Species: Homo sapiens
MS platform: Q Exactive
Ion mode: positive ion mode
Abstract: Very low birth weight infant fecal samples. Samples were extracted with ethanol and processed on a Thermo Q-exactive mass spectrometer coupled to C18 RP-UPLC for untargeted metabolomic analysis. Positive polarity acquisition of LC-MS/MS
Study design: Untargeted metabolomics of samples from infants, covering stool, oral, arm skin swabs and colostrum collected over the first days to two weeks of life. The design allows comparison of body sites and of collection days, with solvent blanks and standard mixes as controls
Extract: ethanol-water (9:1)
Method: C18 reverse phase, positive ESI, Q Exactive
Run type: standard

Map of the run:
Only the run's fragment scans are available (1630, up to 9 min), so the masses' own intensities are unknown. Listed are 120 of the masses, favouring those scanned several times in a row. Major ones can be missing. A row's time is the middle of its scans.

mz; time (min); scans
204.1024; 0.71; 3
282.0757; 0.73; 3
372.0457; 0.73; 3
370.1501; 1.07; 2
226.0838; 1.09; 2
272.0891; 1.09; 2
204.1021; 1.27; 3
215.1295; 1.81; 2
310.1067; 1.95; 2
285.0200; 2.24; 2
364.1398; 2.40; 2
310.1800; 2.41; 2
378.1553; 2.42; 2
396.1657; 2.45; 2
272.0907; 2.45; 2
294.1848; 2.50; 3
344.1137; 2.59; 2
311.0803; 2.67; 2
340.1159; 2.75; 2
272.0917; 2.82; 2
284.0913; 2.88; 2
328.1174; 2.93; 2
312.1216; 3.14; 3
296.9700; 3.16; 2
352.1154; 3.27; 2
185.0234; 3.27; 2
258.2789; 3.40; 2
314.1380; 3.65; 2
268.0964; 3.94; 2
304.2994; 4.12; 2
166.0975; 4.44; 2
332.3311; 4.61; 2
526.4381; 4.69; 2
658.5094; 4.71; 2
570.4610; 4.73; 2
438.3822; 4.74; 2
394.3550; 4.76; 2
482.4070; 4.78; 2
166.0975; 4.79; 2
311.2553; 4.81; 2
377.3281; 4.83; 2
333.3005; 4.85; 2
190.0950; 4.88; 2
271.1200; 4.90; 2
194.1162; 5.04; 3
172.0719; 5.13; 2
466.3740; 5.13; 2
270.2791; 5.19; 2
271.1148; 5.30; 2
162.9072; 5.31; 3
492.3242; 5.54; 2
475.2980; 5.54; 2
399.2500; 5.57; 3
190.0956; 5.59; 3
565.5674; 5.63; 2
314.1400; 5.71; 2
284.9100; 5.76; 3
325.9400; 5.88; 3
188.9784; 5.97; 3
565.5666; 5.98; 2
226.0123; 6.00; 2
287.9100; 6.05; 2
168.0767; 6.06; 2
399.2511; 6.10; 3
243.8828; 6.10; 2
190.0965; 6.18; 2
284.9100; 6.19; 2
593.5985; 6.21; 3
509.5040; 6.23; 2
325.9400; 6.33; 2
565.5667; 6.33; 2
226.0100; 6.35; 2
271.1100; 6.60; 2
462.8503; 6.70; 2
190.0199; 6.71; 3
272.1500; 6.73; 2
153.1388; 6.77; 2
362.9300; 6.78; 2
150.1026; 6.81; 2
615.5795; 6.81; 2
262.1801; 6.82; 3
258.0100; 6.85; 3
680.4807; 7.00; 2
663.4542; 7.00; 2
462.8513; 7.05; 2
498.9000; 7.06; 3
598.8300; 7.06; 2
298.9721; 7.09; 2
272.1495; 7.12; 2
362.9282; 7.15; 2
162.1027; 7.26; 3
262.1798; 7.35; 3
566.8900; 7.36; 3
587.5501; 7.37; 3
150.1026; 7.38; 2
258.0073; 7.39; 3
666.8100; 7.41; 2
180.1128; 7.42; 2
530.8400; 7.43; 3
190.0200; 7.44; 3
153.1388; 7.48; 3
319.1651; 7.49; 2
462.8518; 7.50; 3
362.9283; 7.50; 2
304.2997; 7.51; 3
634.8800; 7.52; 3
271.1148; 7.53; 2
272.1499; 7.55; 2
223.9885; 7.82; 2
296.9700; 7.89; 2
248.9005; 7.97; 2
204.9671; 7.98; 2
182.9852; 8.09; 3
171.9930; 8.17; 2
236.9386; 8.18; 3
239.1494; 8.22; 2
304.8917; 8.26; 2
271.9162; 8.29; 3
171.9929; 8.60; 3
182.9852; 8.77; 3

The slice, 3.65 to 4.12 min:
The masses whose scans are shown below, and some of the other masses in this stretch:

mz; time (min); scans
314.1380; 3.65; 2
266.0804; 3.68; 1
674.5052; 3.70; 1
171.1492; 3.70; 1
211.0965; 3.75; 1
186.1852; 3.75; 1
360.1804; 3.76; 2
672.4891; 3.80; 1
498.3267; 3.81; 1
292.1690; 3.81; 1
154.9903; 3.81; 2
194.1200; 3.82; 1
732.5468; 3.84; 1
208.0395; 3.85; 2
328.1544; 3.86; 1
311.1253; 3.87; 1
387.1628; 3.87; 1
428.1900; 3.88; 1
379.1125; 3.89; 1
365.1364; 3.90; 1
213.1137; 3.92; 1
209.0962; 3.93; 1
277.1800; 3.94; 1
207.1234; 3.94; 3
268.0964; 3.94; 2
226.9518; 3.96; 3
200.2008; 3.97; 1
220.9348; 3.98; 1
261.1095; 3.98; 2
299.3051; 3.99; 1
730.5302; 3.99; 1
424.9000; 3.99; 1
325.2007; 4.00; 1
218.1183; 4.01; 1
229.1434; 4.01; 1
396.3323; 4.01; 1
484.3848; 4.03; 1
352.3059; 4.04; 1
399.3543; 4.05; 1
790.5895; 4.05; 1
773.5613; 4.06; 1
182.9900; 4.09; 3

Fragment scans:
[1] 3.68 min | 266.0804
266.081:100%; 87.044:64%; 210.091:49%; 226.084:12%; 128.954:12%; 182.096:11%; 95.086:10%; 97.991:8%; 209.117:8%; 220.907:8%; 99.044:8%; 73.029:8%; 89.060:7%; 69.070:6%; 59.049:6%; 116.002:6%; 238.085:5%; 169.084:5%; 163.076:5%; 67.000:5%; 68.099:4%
Ion formula probably C16H12NO3+.

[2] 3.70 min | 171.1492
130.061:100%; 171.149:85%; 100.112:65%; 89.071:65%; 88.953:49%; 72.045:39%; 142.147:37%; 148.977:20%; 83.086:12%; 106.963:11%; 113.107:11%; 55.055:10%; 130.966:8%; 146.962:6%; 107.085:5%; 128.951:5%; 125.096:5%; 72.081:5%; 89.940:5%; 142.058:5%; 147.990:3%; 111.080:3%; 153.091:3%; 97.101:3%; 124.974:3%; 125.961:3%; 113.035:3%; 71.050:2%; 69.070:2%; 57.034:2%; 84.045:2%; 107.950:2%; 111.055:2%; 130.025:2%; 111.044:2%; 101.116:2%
Likely formula C9H18N2O ([M+H]+, ion C9H19N2O+).
Peaks:
  171.149 C9H19N2O+ precursor
  125.096 C8H13O+ (loss of CH6N2)
  113.107 C6H13N2+ (loss of C3H6O)
  107.085 C8H11+
  100.112 C6H14N+ (loss of C3H5NO)
  89.071 C3H9N2O+ (loss of C6H10)
  83.086 C6H11+ (loss of C3H8N2O)
  72.081 C4H10N+ (loss of C5H9NO)
  72.045 C3H6NO+ (loss of C6H13N)
  55.055 C4H7+
Ranked candidates for C9H18N2O [M+H]+:
  2-amino-N-cyclohexylpropanamide, CC(N)C(=O)NC1CCCCC1 25%
  1-Cyclohexyl-3-ethylurea, CCNC(=O)NC1CCCCC1 12%
  not listed 63%

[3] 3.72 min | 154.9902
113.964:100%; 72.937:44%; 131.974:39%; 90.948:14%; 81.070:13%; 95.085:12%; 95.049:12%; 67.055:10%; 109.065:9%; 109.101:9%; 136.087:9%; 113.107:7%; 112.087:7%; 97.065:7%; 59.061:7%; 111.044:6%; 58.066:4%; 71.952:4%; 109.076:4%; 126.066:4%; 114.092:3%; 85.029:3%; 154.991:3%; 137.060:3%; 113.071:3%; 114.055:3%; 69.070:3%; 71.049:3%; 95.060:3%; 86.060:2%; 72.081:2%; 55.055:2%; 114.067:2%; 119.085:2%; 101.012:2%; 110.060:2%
Likely iron adduct ion: FeC4H7N2O+.

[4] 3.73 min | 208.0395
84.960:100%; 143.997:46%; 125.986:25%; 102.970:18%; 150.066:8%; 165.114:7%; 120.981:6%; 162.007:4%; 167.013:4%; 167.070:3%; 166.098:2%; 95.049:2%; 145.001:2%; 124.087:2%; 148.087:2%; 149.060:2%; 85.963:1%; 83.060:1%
Reads as inorganic or metal-containing ion.

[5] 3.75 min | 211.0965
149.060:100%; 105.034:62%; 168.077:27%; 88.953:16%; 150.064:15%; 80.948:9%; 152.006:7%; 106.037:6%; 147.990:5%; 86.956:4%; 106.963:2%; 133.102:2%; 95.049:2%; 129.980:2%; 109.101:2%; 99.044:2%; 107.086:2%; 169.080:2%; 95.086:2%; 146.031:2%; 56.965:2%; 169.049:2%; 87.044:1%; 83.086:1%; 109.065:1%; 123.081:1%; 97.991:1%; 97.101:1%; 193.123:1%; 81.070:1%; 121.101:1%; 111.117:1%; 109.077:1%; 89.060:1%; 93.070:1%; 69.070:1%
[M+H]+ of C11H14O4; best candidate, uncertain: 2-(2-Hydroxyethoxy)ethyl benzoate, O=C(OCCOCCO)c1ccccc1. Likely class: Benzene and substituted derivatives.
Peaks:
  149.060 C9H9O2+ (loss of C2H6O2)
  105.034 C7H5O+
Ranked candidates for C11H14O4 [M+H]+:
  2-(2-Hydroxyethoxy)ethyl benzoate, O=C(OCCOCCO)c1ccccc1 57%
  not listed 43%

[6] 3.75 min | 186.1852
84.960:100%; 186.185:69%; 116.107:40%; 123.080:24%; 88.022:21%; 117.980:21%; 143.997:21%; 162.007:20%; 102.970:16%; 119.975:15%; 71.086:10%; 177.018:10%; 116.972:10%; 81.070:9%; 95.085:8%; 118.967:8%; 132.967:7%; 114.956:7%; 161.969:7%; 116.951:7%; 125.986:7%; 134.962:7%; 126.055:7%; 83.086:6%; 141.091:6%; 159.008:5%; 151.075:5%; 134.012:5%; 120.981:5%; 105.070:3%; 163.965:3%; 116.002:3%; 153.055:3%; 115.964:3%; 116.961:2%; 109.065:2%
Ion formula probably C11H24NO+. Much of the strong signal is not assigned to this ion.

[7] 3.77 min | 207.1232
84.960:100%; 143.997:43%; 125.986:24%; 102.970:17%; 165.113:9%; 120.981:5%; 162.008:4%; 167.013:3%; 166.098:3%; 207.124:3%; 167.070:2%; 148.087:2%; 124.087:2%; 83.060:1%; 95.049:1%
Ion formula probably C10H15N4O+. This spectrum alone may not be enough to confirm it. Much of the strong signal is not assigned to this ion.

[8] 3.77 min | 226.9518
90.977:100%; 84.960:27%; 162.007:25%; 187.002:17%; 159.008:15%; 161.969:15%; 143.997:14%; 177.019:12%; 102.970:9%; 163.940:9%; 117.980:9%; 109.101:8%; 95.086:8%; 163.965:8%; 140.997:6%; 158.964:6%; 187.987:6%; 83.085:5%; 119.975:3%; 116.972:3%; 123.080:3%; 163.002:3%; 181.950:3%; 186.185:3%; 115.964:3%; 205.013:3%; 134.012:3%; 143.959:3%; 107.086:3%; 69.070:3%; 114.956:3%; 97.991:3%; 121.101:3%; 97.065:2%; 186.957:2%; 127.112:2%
Reads as salt cluster ion.

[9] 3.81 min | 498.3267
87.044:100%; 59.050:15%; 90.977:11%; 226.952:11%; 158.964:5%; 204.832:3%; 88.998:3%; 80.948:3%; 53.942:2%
Likely formula C23H44O10 ([M+NH4]+, ion C23H48NO10+).
Peaks:
  87.044 C4H7O2+
  59.050 C3H7O+
Ranked candidates for C23H44O10 [M+NH4]+:
  CC(=O)OCCOCC(C)OCC(C)OCC(C)OCC(C)OCC(C)OCCOC(C)=O (in silico) 6%
  CC(COC(C)COC(C)COC(C)COC(C)COC(C)COC(C)COC=O)OC=O (in silico) 5%
  not listed 89%

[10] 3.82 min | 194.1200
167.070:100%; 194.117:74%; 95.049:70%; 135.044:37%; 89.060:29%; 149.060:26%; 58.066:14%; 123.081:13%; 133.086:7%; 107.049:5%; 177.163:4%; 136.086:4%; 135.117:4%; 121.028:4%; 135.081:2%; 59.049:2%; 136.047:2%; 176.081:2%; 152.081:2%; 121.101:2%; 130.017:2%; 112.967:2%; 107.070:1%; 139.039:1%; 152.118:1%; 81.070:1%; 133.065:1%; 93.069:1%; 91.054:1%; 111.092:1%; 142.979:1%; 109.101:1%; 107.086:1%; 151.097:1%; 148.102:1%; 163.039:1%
Likely formula C11H15NO2 ([M+H]+, ion C11H16NO2+).
Peaks:
  194.117 C11H16NO2+ precursor
  149.060 C9H9O2+ (loss of C2H7N)
  135.044 C8H7O2+ (loss of C3H9N)
  123.081 C8H11O+ (loss of C3H5NO)
  107.049 C7H7O+ (loss of C4H9NO)
  95.049 C6H7O+ (loss of C5H9NO)
  58.066 C3H8N+

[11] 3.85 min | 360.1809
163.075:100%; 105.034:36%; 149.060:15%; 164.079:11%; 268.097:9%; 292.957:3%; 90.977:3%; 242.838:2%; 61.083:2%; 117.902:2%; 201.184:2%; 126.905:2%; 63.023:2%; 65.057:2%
[M+NH4]+ of C20H22O5; best candidate, uncertain: Di(propylene glycol) dibenzoate, CC(COCC(C)OC(=O)c1ccccc1)OC(=O)c1ccccc1. Likely class: Benzene and substituted derivatives.
Peaks:
  163.075 C10H11O2+
  149.060 C9H9O2+
  105.034 C7H5O+
Ranked candidates for C20H22O5 [M+NH4]+:
  Di(propylene glycol) dibenzoate, CC(COCC(C)OC(=O)c1ccccc1)OC(=O)c1ccccc1 61%
  2-(2-benzoyloxypropoxy)propyl benzoate, CC(COC(=O)c1ccccc1)OCC(C)OC(=O)c1ccccc1 14%
  2-(1-benzoyloxypropan-2-yloxy)propyl benzoate, CC(COC(=O)c1ccccc1)OC(C)COC(=O)c1ccccc1 6%
  3-(3-benzoyloxypropoxy)propyl benzoate, O=C(OCCCOCCCOC(=O)c1ccccc1)c1ccccc1 4%
  not listed 15%

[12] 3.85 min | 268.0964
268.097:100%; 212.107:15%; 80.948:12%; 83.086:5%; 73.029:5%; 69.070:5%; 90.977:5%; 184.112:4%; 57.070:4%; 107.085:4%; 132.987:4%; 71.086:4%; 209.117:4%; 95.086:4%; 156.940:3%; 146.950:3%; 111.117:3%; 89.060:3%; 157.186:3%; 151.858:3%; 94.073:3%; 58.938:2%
Ion formula probably C16H14NO3+.

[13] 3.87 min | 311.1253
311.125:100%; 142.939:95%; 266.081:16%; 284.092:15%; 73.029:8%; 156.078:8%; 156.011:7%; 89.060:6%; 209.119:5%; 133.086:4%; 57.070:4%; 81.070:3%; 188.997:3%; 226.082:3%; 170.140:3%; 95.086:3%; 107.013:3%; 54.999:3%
Ion formula probably C19H19O4+. Another ion of the same compound would help confirm this. Much of the strong signal is not assigned to this ion.

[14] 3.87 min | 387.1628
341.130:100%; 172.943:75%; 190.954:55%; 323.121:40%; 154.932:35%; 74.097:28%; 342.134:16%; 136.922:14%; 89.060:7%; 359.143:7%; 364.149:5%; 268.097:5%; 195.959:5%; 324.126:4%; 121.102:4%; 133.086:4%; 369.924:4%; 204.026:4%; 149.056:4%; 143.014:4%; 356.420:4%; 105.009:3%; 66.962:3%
Small ions: 89.060 C4H9O2+, 74.097 C4H12N+.

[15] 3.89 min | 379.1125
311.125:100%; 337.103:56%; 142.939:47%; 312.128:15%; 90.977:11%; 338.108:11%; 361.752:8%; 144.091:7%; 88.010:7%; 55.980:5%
Ion formula probably C20H20NaO6+. A better scan would help confirm this.
Peaks:
  337.103 C18H18NaO5+ (loss of C2H2O)

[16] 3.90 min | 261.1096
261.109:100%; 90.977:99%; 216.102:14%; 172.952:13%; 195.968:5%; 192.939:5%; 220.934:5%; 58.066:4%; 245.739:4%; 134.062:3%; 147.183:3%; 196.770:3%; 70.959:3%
Ion formula C13H18NaO4+; adduct and structure open. Another ion of the same compound would help confirm this. Much of the strong signal is not assigned to this ion.

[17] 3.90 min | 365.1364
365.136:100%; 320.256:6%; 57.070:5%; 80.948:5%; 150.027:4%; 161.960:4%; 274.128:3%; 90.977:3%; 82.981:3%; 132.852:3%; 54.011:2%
Ion formula C20H22NaO5+; adduct and structure open. Another ion of the same compound would help confirm this.

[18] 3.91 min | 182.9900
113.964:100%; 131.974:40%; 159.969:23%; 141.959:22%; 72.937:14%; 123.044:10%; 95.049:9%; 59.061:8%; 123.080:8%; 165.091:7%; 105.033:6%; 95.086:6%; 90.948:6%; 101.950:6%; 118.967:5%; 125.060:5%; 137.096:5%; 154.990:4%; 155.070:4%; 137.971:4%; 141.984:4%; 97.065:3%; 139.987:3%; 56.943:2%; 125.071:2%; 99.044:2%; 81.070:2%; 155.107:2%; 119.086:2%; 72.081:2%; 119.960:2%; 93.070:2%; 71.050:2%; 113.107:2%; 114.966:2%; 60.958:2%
Reads as inorganic or metal-containing ion. A better scan would help confirm this.

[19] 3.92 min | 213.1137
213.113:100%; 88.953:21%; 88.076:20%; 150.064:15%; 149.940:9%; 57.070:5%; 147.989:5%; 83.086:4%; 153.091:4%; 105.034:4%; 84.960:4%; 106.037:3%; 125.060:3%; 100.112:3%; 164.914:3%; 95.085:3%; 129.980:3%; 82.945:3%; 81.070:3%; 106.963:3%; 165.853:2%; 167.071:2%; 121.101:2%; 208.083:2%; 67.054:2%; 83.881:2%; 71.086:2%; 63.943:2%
Losses from the precursor: C2H6O to 167.071, C5H8O4 to 81.070. Small ions: 121.101 C9H13+, 100.112 C6H14N+, 95.085 C7H11+, 83.086 C6H11+, 81.070 C6H9+, 71.086 C5H11+, 67.054 C5H7+, 57.070 C4H9+.

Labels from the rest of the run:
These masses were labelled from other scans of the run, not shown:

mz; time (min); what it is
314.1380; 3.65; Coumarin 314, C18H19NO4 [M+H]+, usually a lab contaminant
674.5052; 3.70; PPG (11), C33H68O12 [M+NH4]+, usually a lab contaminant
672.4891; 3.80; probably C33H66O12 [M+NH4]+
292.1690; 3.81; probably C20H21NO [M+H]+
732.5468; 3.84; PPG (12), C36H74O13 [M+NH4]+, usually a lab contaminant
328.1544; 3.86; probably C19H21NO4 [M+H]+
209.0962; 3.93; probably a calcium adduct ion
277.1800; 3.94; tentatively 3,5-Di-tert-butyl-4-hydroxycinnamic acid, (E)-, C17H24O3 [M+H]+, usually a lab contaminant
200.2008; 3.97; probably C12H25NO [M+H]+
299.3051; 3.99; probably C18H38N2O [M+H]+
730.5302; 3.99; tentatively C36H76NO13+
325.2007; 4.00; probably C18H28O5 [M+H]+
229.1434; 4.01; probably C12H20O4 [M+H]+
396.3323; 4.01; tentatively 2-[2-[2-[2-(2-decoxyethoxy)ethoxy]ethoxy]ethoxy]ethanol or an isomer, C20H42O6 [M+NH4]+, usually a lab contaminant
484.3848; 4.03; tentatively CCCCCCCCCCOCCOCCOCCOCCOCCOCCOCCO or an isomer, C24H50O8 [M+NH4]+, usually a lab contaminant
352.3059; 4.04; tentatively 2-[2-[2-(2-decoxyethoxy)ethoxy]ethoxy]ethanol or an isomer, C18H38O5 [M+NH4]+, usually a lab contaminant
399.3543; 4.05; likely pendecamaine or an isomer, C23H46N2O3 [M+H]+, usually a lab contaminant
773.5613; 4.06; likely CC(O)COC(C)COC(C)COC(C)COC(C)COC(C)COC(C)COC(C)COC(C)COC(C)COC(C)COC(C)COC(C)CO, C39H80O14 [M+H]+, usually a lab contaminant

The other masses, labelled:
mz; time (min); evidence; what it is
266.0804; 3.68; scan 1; tentatively C16H12NO3+
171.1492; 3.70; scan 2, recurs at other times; probably C9H18N2O [M+H]+ (perhaps background, or a peak's tail)
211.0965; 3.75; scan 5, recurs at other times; tentatively 2-(2-Hydroxyethoxy)ethyl benzoate, C11H14O4 [M+H]+, usually a lab contaminant (perhaps background, or a peak's tail)
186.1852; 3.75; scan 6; tentatively C11H24NO+ (the spectrum may be mixed)
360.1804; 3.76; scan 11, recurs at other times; tentatively Di(propylene glycol) dibenzoate, C20H22O5 [M+NH4]+, usually a lab contaminant (perhaps background, or a peak's tail)
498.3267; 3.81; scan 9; probably C23H44O10 [M+NH4]+
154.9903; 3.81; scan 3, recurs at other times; probably an iron adduct ion (perhaps background, or a peak's tail)
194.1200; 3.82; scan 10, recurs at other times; probably C11H15NO2 [M+H]+ (perhaps background, or a peak's tail)
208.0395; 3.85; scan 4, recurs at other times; probably an inorganic or metal-containing ion (perhaps background, or a peak's tail)
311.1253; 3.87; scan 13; tentatively C19H19O4+ (the spectrum may be mixed)
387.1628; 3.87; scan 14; unknown
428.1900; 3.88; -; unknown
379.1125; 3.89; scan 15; tentatively C20H20NaO6+
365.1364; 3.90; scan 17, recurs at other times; probably C20H22NaO5+ (perhaps background, or a peak's tail)
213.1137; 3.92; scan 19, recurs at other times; unknown (perhaps background, or a peak's tail)
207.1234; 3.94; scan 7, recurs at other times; tentatively C10H15N4O+ (the spectrum may be mixed) (perhaps background, or a peak's tail)
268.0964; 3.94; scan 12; tentatively C16H14NO3+
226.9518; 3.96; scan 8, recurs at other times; probably a salt cluster ion (perhaps background, or a peak's tail)
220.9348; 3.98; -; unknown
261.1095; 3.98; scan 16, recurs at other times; probably C13H18NaO4+ (the spectrum may be mixed) (perhaps background, or a peak's tail)
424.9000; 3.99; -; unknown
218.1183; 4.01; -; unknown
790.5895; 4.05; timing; probably [M+NH4]+ of the molecule that gives 773.5613 (C39H80O14), usually a lab contaminant
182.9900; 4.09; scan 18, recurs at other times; probably an inorganic or metal-containing ion (perhaps background, or a peak's tail)

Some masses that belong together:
- At 4.06 min, 2 masses probably come from one molecule, likely CC(O)COC(C)COC(C)COC(C)COC(C)COC(C)COC(C)COC(C)COC(C)COC(C)COC(C)COC(C)COC(C)CO (C39H80O14), usually a lab contaminant: 773.5613 [M+H]+ and 790.5895 [M+NH4]+.